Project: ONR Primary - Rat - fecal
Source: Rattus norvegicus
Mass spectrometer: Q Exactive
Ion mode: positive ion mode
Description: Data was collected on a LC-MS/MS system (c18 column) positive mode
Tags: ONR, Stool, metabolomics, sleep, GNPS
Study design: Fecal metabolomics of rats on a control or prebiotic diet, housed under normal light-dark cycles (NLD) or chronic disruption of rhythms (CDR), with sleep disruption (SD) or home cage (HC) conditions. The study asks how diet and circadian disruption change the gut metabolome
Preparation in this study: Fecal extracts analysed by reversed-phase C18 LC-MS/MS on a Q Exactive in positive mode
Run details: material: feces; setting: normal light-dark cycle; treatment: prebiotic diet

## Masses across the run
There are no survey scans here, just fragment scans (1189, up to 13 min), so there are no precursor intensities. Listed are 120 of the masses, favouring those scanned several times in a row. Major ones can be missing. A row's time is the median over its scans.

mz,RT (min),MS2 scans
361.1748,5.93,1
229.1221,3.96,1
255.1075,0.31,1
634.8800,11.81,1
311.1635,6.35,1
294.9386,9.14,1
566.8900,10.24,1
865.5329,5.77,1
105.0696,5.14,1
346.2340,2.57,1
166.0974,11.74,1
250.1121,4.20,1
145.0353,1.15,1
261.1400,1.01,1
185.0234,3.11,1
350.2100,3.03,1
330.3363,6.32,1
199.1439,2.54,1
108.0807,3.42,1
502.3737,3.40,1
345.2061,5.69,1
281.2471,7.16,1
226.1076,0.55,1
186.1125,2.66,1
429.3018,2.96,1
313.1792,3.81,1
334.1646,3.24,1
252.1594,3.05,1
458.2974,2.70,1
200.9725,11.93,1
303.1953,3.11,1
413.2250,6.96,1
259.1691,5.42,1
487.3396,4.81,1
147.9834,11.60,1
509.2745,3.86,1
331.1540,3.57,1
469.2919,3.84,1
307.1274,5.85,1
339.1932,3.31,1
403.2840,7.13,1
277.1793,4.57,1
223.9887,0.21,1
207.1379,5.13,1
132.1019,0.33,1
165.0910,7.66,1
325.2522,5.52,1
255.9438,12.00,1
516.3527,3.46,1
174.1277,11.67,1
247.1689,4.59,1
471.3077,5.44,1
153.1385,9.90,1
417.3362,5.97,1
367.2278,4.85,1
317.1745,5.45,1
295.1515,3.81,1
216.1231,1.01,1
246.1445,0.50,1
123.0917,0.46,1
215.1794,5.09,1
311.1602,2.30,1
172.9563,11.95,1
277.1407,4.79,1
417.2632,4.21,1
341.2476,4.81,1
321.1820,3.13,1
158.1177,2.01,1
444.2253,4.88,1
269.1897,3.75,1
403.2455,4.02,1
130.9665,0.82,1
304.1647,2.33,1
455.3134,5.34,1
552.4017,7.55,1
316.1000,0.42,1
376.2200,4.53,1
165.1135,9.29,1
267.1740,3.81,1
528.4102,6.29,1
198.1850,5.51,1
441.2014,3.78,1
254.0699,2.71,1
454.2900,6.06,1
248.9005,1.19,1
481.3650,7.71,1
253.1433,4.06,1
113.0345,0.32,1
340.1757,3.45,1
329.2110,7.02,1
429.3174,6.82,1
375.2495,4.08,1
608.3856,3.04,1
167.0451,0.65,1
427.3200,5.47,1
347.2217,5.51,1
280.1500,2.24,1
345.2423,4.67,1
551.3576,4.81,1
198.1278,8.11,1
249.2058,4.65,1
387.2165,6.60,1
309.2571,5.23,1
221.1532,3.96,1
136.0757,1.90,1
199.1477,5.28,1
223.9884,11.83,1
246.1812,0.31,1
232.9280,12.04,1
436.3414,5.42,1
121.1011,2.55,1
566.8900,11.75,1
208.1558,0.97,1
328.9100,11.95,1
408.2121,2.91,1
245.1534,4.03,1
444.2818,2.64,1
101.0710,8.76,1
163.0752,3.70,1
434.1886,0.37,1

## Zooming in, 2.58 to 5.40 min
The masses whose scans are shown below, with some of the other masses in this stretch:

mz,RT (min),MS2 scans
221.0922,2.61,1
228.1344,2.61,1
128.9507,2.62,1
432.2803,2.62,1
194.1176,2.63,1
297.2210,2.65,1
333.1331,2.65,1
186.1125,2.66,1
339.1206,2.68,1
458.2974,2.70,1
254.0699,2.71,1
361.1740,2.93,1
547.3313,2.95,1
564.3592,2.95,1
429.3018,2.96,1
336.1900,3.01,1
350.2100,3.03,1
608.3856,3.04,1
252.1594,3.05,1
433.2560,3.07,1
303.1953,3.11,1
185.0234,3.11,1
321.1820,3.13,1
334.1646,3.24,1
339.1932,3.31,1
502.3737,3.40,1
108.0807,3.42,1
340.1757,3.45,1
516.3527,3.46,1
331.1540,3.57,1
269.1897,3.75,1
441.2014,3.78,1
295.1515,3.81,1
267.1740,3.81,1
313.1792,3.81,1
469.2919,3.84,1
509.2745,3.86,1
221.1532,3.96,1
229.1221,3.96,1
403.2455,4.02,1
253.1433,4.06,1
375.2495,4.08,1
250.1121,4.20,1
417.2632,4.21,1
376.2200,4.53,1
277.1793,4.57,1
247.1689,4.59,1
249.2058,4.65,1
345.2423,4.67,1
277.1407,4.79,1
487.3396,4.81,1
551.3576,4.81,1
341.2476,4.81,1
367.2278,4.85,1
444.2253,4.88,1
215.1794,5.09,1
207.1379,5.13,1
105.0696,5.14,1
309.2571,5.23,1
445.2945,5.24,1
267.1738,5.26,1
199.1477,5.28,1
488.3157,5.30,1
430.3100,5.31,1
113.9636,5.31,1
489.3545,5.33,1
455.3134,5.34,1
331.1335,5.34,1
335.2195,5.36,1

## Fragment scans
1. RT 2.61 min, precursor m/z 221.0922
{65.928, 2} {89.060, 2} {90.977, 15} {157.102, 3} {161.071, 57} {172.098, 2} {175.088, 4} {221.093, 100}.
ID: Ion C11H13N2O3+, likely [M+H]+ of C11H12N2O3; structure open. A better scan would help confirm this. Confidence 0.82.
Peak formulas, by exact mass:
m/z 161.071 C9H9N2O+ loss of C2H4O2
m/z 175.088 C10H11N2O+ loss of CH2O2
m/z 221.093 C11H13N2O3+ precursor

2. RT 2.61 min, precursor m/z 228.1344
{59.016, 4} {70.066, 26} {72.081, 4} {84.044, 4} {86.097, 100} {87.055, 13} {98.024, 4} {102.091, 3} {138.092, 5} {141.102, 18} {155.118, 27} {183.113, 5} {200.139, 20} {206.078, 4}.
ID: Best ion formula, uncertain: C10H18N3O3+. The call may need more than this one scan. Confidence 0.83.
Peak formulas, by exact mass:
m/z 70.066 C4H8N+
m/z 84.044 C4H6NO+
m/z 86.097 C5H12N+
m/z 87.055 C3H7N2O+
m/z 138.092 C8H12NO+ loss of C2H6N2O2
m/z 141.102 C7H13N2O+ loss of C3H5NO2
m/z 155.118 C8H15N2O+ loss of C2H3NO2
m/z 183.113 C9H15N2O2+ loss of CH3NO
m/z 200.139 C9H18N3O2+ loss of CO

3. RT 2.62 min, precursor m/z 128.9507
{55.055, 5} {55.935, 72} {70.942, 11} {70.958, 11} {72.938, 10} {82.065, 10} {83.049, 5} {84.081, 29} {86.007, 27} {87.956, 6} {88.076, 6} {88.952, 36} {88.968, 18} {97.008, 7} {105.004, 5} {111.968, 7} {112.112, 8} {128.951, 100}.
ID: Likely inorganic or metal-containing ion. Confidence 0.80.

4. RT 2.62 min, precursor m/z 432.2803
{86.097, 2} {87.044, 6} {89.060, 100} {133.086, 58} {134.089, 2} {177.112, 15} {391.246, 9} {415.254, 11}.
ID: [M+NH4]+ of C18H38O10, probably Nonaethylene glycol, OCCOCCOCCOCCOCCOCCOCCOCCOCCO. Confidence 0.88. Class: Organooxygen compounds.
Peak formulas, by exact mass:
m/z 87.044 C4H7O2+
m/z 89.060 C4H9O2+ from *CCOCCO
m/z 133.086 C6H13O3+ from *CCOCCOCCO
m/z 177.112 C8H17O4+ from *CCOCCOCCOCCO
m/z 415.254 C18H39O10+ loss of NH3
Chance of each structure for C18H38O10 [M+NH4]+:
0.88 Nonaethylene glycol, OCCOCCOCCOCCOCCOCCOCCOCCOCCO
0.12 none of these

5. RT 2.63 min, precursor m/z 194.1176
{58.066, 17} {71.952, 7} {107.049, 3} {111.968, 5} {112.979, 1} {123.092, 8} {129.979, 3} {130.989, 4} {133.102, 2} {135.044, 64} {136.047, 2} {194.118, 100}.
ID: Ion C11H16NO2+, likely [M]+ of C11H16NO2; structure open. Confidence 0.79.
Peak formulas, by exact mass:
m/z 58.066 C3H8N+
m/z 107.049 C7H7O+ loss of C4H9NO
m/z 135.044 C8H7O2+ loss of C3H9N
m/z 194.118 C11H16NO2+ precursor
Chance of each structure for C11H16NO2 [M]+:
0.48 (4-carboxyphenyl)methyl-trimethylazanium, C[N+](C)(C)Cc1ccc(C(=O)O)cc1
0.03 (3-carboxyphenyl)methyl-trimethylazanium, C[N+](C)(C)Cc1cccc(C(=O)O)c1
0.49 none of these

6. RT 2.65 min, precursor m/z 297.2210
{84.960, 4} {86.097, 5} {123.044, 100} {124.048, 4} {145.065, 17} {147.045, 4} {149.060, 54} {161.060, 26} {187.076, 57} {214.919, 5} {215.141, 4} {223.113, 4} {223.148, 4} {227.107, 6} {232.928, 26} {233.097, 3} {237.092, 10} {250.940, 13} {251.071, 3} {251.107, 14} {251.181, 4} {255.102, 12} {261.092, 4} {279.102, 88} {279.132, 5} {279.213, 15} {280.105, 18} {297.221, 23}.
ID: Best ion formula, uncertain: C21H29O+. A better scan would help confirm this. Much of the strong signal is not assigned to this ion.

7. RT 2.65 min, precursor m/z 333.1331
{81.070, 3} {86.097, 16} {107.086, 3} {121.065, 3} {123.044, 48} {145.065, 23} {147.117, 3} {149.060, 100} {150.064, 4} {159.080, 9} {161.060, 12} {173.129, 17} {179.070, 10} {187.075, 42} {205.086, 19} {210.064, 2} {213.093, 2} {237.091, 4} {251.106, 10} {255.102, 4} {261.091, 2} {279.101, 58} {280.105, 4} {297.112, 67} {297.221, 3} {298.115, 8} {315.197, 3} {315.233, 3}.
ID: Losses from the precursor: 2 H2O to 297.112, 3 H2O to 279.101, C6H10O4 to 187.075. Small ions: 173.129 C8H17N2O2+, 123.044 C7H7O2+, 86.097 C5H12N+. Possible markers: 86.097 (leucine or isoleucine immonium). Formula: undetermined. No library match.

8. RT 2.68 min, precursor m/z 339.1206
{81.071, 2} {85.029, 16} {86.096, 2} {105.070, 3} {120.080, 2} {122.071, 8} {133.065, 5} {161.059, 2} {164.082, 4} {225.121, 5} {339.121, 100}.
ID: Small ions: 122.071 C6H8N3+, 120.080 C8H10N+, 105.070 C8H9+, 86.096 C5H12N+, 85.029 C4H5O2+, 81.071 C6H9+. Formula: undetermined. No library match.

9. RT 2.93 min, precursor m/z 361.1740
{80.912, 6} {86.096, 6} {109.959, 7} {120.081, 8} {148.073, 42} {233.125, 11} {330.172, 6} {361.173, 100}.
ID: Best ion formula, uncertain: C17H26N2NaO5+. A better scan would help confirm this. Confidence 0.87.
Peak formulas, by exact mass:
m/z 86.096 C5H12N+
m/z 120.081 C8H10N+
m/z 148.073 C7H11NNaO+
m/z 361.173 C17H26N2NaO5+ precursor

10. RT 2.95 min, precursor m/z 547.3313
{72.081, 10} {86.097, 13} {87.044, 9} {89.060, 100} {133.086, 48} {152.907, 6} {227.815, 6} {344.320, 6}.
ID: Small ions: 133.086 C6H13O3+, 89.060 C4H9O2+, 87.044 C4H7O2+, 86.097 C5H12N+, 72.081 C4H10N+. Possible markers: 133.086 (polyethylene glycol unit), 89.060 (polyethylene glycol unit). Formula: undetermined. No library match.

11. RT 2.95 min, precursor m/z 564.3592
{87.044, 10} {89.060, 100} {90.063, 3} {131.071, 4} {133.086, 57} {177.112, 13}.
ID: [M+NH4]+ of dodecaethylene glycol (C24H50O13); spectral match. OCCOCCOCCOCCOCCOCCOCCOCCOCCOCCOCCOCCO Regioisomers cannot be ruled out by MS2. Compound class: Organic oxygen compounds > Organooxygen compounds.
Peak formulas, by exact mass:
m/z 87.044 C4H7O2+
m/z 89.060 C4H9O2+ from *CCOCCO
m/z 131.071 C6H11O3+
m/z 133.086 C6H13O3+ from *CCOCCOCCO
m/z 177.112 C8H17O4+ from *CCOCCOCCOCCO

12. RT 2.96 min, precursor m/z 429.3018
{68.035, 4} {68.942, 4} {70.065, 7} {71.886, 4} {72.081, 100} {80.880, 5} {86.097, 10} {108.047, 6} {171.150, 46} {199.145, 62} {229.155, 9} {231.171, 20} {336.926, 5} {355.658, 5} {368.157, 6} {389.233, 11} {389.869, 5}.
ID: Best ion formula, uncertain: C27H41O4+. The call may need more than this one scan. Much of the strong signal is not assigned to this ion.

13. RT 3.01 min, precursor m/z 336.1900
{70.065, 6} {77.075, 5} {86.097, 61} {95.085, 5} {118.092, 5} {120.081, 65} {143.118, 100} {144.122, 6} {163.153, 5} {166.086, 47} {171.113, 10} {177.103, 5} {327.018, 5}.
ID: [M+H]+ of C17H25N3O4; a weak lead is Gly-Leu-Phe, CC(C)CC(NC(=O)CN)C(=O)NC(Cc1ccccc1)C(=O)O or something close to it. Confidence 0.51.
Peak formulas, by exact mass:
m/z 70.065 C4H8N+
m/z 86.097 C5H12N+
m/z 95.085 C7H11+
m/z 120.081 C8H10N+
m/z 143.118 C7H15N2O+
m/z 166.086 C9H12NO2+
m/z 171.113 C8H15N2O2+
m/z 177.103 C10H13N2O+
Chance of each structure for C17H25N3O4 [M+H]+:
0.29 Gly-Leu-Phe, CC(C)CC(NC(=O)CN)C(=O)NC(Cc1ccccc1)C(=O)O
0.05 Gly-Phe-Leu, CC(C)CC(NC(=O)C(Cc1ccccc1)NC(=O)CN)C(=O)O
0.05 Gly-Phe-Ile, CCC(C)C(NC(=O)C(Cc1ccccc1)NC(=O)CN)C(=O)O
0.05 Gly-Ile-Phe, CCC(C)C(NC(=O)CN)C(=O)NC(Cc1ccccc1)C(=O)O
0.56 none of these

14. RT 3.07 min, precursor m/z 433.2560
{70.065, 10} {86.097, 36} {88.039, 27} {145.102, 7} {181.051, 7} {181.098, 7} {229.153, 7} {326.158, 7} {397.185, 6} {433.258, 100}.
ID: Small ions: 145.102 C11H13+, 88.039 C3H6NO2+, 86.097 C5H12N+, 70.065 C4H8N+. Possible markers: 86.097 (leucine or isoleucine immonium), 70.065 (proline immonium). Formula: undetermined. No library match.

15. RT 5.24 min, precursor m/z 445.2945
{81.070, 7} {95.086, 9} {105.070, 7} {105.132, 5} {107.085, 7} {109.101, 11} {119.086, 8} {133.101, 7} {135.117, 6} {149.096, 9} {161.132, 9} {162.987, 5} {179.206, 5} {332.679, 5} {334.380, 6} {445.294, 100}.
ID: Best ion formula, uncertain: C27H41O5+. Confidence 0.90.
Peak formulas, by exact mass:
m/z 81.070 C6H9+
m/z 95.086 C7H11+
m/z 105.070 C8H9+
m/z 107.085 C8H11+
m/z 109.101 C8H13+
m/z 119.086 C9H11+
m/z 133.101 C10H13+
m/z 135.117 C10H15+
m/z 149.096 C10H13O+
m/z 161.132 C12H17+
m/z 445.294 C27H41O5+ precursor
Chance of each structure for C27H40O5 [M+H]+:
0.13 CC1COC2(OC3CC4C5CCC6CC(O)CCC6(C)C5CC(=O)C4(C)C3C2C)C(=O)C1
0.07 12-deacetoxy-21-acetoxyscalarin, CC(=O)OCC1(C)CCCC2(C)C1CCC1(C)C3CC=C4C(=O)OC(O)C4C3(C)CCC21
0.80 none of these

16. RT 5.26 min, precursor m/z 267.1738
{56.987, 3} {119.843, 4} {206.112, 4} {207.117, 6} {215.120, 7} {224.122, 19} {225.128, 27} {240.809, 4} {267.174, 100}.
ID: Best ion formula, uncertain: C19H23O+. A better scan would help confirm this.

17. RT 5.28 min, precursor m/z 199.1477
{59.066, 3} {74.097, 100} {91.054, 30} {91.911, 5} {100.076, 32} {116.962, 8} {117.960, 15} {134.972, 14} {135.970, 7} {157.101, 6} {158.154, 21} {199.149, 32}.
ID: The ion is C15H19+. A better scan would help confirm this. Much of the strong signal is not assigned to this ion.

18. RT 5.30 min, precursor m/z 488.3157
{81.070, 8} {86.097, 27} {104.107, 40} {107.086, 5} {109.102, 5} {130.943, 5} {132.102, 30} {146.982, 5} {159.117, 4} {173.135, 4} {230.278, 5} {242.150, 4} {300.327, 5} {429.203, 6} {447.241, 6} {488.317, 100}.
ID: Ion C27H47NNaO3S+, likely [M+Na]+ of C27H47NO3S; structure open. Confidence 0.79. Class: Steroids and steroid derivatives. Another ion of the same compound would help confirm this.
Peak formulas, by exact mass:
m/z 81.070 C6H9+
m/z 86.097 C5H12N+
m/z 104.107 C5H14NO+
m/z 107.086 C8H11+
m/z 109.102 C8H13+
m/z 132.102 C6H14NO2+
m/z 159.117 C12H15+
m/z 173.135 C10H21S+
m/z 300.327 C19H42NO+
m/z 488.317 C27H47NNaO3S+ precursor

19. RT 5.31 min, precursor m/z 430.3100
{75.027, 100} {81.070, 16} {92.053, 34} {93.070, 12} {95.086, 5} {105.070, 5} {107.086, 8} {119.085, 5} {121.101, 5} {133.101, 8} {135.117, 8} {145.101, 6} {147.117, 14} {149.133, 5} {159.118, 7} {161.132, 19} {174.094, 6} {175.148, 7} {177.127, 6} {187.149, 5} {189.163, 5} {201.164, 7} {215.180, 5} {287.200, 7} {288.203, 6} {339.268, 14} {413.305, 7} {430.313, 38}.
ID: Small ions: 161.132 C12H17+, 147.117 C11H15+, 145.101 C11H13+, 135.117 C10H15+, 133.101 C10H13+, 119.085 C9H11+, 107.086 C8H11+, 93.070 C7H9+, 81.070 C6H9+. Formula: undetermined. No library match.

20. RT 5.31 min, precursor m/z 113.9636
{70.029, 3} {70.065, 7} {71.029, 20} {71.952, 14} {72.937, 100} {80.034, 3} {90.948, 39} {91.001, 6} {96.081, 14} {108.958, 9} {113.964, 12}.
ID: Reads as iron adduct ion (FeC2H4NO+). Confidence 0.97.

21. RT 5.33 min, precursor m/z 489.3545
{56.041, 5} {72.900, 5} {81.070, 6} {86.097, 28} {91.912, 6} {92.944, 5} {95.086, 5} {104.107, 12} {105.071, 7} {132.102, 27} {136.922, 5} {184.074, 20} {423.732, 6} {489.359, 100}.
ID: Small ions: 132.102 C6H14NO2+, 105.071 C8H9+, 104.107 C5H14NO+, 95.086 C7H11+, 86.097 C5H12N+, 81.070 C6H9+. Possible markers: 104.107 (choline). Tentative formulas, best first: C25H49N2O7+ 0.11. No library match.

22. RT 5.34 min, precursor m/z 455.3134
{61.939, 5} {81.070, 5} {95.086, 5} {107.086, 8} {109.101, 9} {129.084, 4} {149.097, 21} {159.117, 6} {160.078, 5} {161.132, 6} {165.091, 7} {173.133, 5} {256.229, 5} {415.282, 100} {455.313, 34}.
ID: Best ion formula, uncertain: C27H44NaO4+. A better scan would help confirm this. Confidence 0.69.
Peak formulas, by exact mass:
m/z 81.070 C6H9+
m/z 95.086 C7H11+
m/z 107.086 C8H11+
m/z 109.101 C8H13+
m/z 149.097 C10H13O+
m/z 159.117 C12H15+
m/z 165.091 C10H13O2+
m/z 173.133 C13H17+
m/z 415.282 C24H40NaO4+ loss of C3H4
m/z 455.313 C27H44NaO4+ precursor
Chance of each structure for C27H44O4 [M+Na]+:
0.20 Calcitetrol, C=C1C(=CC=C2CCCC3(C)C2CCC3C(C)CCC(O)C(C)(C)O)CC(O)CC1O
0.80 none of these

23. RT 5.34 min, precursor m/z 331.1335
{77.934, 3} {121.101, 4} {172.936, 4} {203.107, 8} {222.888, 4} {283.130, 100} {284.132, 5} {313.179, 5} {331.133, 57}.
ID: Losses from the precursor: CH4S to 283.130. Tentative formulas, best first: C17H24NaO3S+ 0.09. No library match.

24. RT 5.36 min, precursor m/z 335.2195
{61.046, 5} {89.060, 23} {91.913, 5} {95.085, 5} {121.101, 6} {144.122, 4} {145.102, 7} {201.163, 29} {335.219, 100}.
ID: Best ion formula, uncertain: C18H32NaO4+. Confidence 0.62.
Peak formulas, by exact mass:
m/z 95.085 C7H11+
m/z 121.101 C9H13+
m/z 145.102 C11H13+
m/z 201.163 C15H21+
m/z 335.219 C18H32NaO4+ precursor

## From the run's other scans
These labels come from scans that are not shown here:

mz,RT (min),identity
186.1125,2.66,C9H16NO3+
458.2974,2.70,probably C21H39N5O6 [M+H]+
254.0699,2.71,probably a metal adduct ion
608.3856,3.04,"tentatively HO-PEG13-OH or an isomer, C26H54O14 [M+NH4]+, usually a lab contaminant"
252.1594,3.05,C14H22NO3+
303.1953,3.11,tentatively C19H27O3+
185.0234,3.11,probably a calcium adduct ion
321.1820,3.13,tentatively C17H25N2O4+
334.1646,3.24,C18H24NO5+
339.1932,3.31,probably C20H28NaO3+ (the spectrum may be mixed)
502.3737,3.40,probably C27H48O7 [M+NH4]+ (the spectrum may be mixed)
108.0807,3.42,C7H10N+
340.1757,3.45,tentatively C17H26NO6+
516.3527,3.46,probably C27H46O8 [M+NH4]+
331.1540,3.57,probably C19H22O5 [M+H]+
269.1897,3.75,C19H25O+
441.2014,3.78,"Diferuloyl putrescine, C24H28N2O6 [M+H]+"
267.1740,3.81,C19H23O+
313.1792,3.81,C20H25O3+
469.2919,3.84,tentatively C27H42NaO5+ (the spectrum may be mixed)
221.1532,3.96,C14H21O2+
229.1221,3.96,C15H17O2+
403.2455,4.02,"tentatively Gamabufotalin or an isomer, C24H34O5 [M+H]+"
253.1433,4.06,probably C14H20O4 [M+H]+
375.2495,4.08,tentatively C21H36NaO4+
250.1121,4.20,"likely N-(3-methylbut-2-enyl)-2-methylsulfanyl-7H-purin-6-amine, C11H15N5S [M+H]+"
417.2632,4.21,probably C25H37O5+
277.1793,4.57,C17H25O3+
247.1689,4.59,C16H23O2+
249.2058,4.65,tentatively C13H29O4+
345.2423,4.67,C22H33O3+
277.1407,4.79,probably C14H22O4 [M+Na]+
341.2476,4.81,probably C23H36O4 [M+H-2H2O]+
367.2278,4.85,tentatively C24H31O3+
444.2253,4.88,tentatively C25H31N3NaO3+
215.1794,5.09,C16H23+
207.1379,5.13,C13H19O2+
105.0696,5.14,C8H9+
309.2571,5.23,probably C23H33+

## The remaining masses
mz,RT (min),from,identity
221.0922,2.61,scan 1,probably C11H12N2O3 [M+H]+
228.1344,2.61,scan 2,tentatively C10H18N3O3+
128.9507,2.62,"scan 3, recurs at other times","probably an inorganic or metal-containing ion (perhaps background, or a peak's tail)"
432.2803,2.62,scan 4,"likely Nonaethylene glycol, C18H38O10 [M+NH4]+, usually a lab contaminant"
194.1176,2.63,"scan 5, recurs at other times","probably C11H16NO2 [M]+ (perhaps background, or a peak's tail)"
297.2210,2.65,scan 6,tentatively C21H29O+ (the spectrum may be mixed)
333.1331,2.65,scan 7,unknown
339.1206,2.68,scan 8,unknown
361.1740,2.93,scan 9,tentatively C17H26N2NaO5+
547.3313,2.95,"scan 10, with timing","probably [M+H]+ of the molecule that gives 564.3592 (putatively dodecaethylene glycol), usually a lab contaminant"
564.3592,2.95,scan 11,"putatively dodecaethylene glycol, C24H50O13 [M+NH4]+, usually a lab contaminant"
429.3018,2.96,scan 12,tentatively C27H41O4+ (the spectrum may be mixed)
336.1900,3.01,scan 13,"tentatively Gly-Leu-Phe or an isomer, C17H25N3O4 [M+H]+"
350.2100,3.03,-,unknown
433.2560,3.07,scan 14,unknown
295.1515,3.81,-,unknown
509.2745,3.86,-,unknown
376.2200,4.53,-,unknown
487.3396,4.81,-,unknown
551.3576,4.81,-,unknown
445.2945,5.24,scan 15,tentatively C27H41O5+
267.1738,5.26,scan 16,tentatively C19H23O+
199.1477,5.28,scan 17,probably C15H19+ (the spectrum may be mixed)
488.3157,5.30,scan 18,probably C27H47NO3S [M+Na]+
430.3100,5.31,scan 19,unknown
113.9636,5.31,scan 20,probably an iron adduct ion
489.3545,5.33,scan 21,unknown
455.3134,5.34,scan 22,tentatively C27H44NaO4+
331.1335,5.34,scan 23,unknown
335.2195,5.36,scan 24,tentatively C18H32NaO4+

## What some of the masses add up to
- At 2.95 min, 2 masses probably come from one molecule, putatively dodecaethylene glycol (C24H50O13), usually a lab contaminant: 564.3592 [M+NH4]+ and 547.3313 [M+H]+.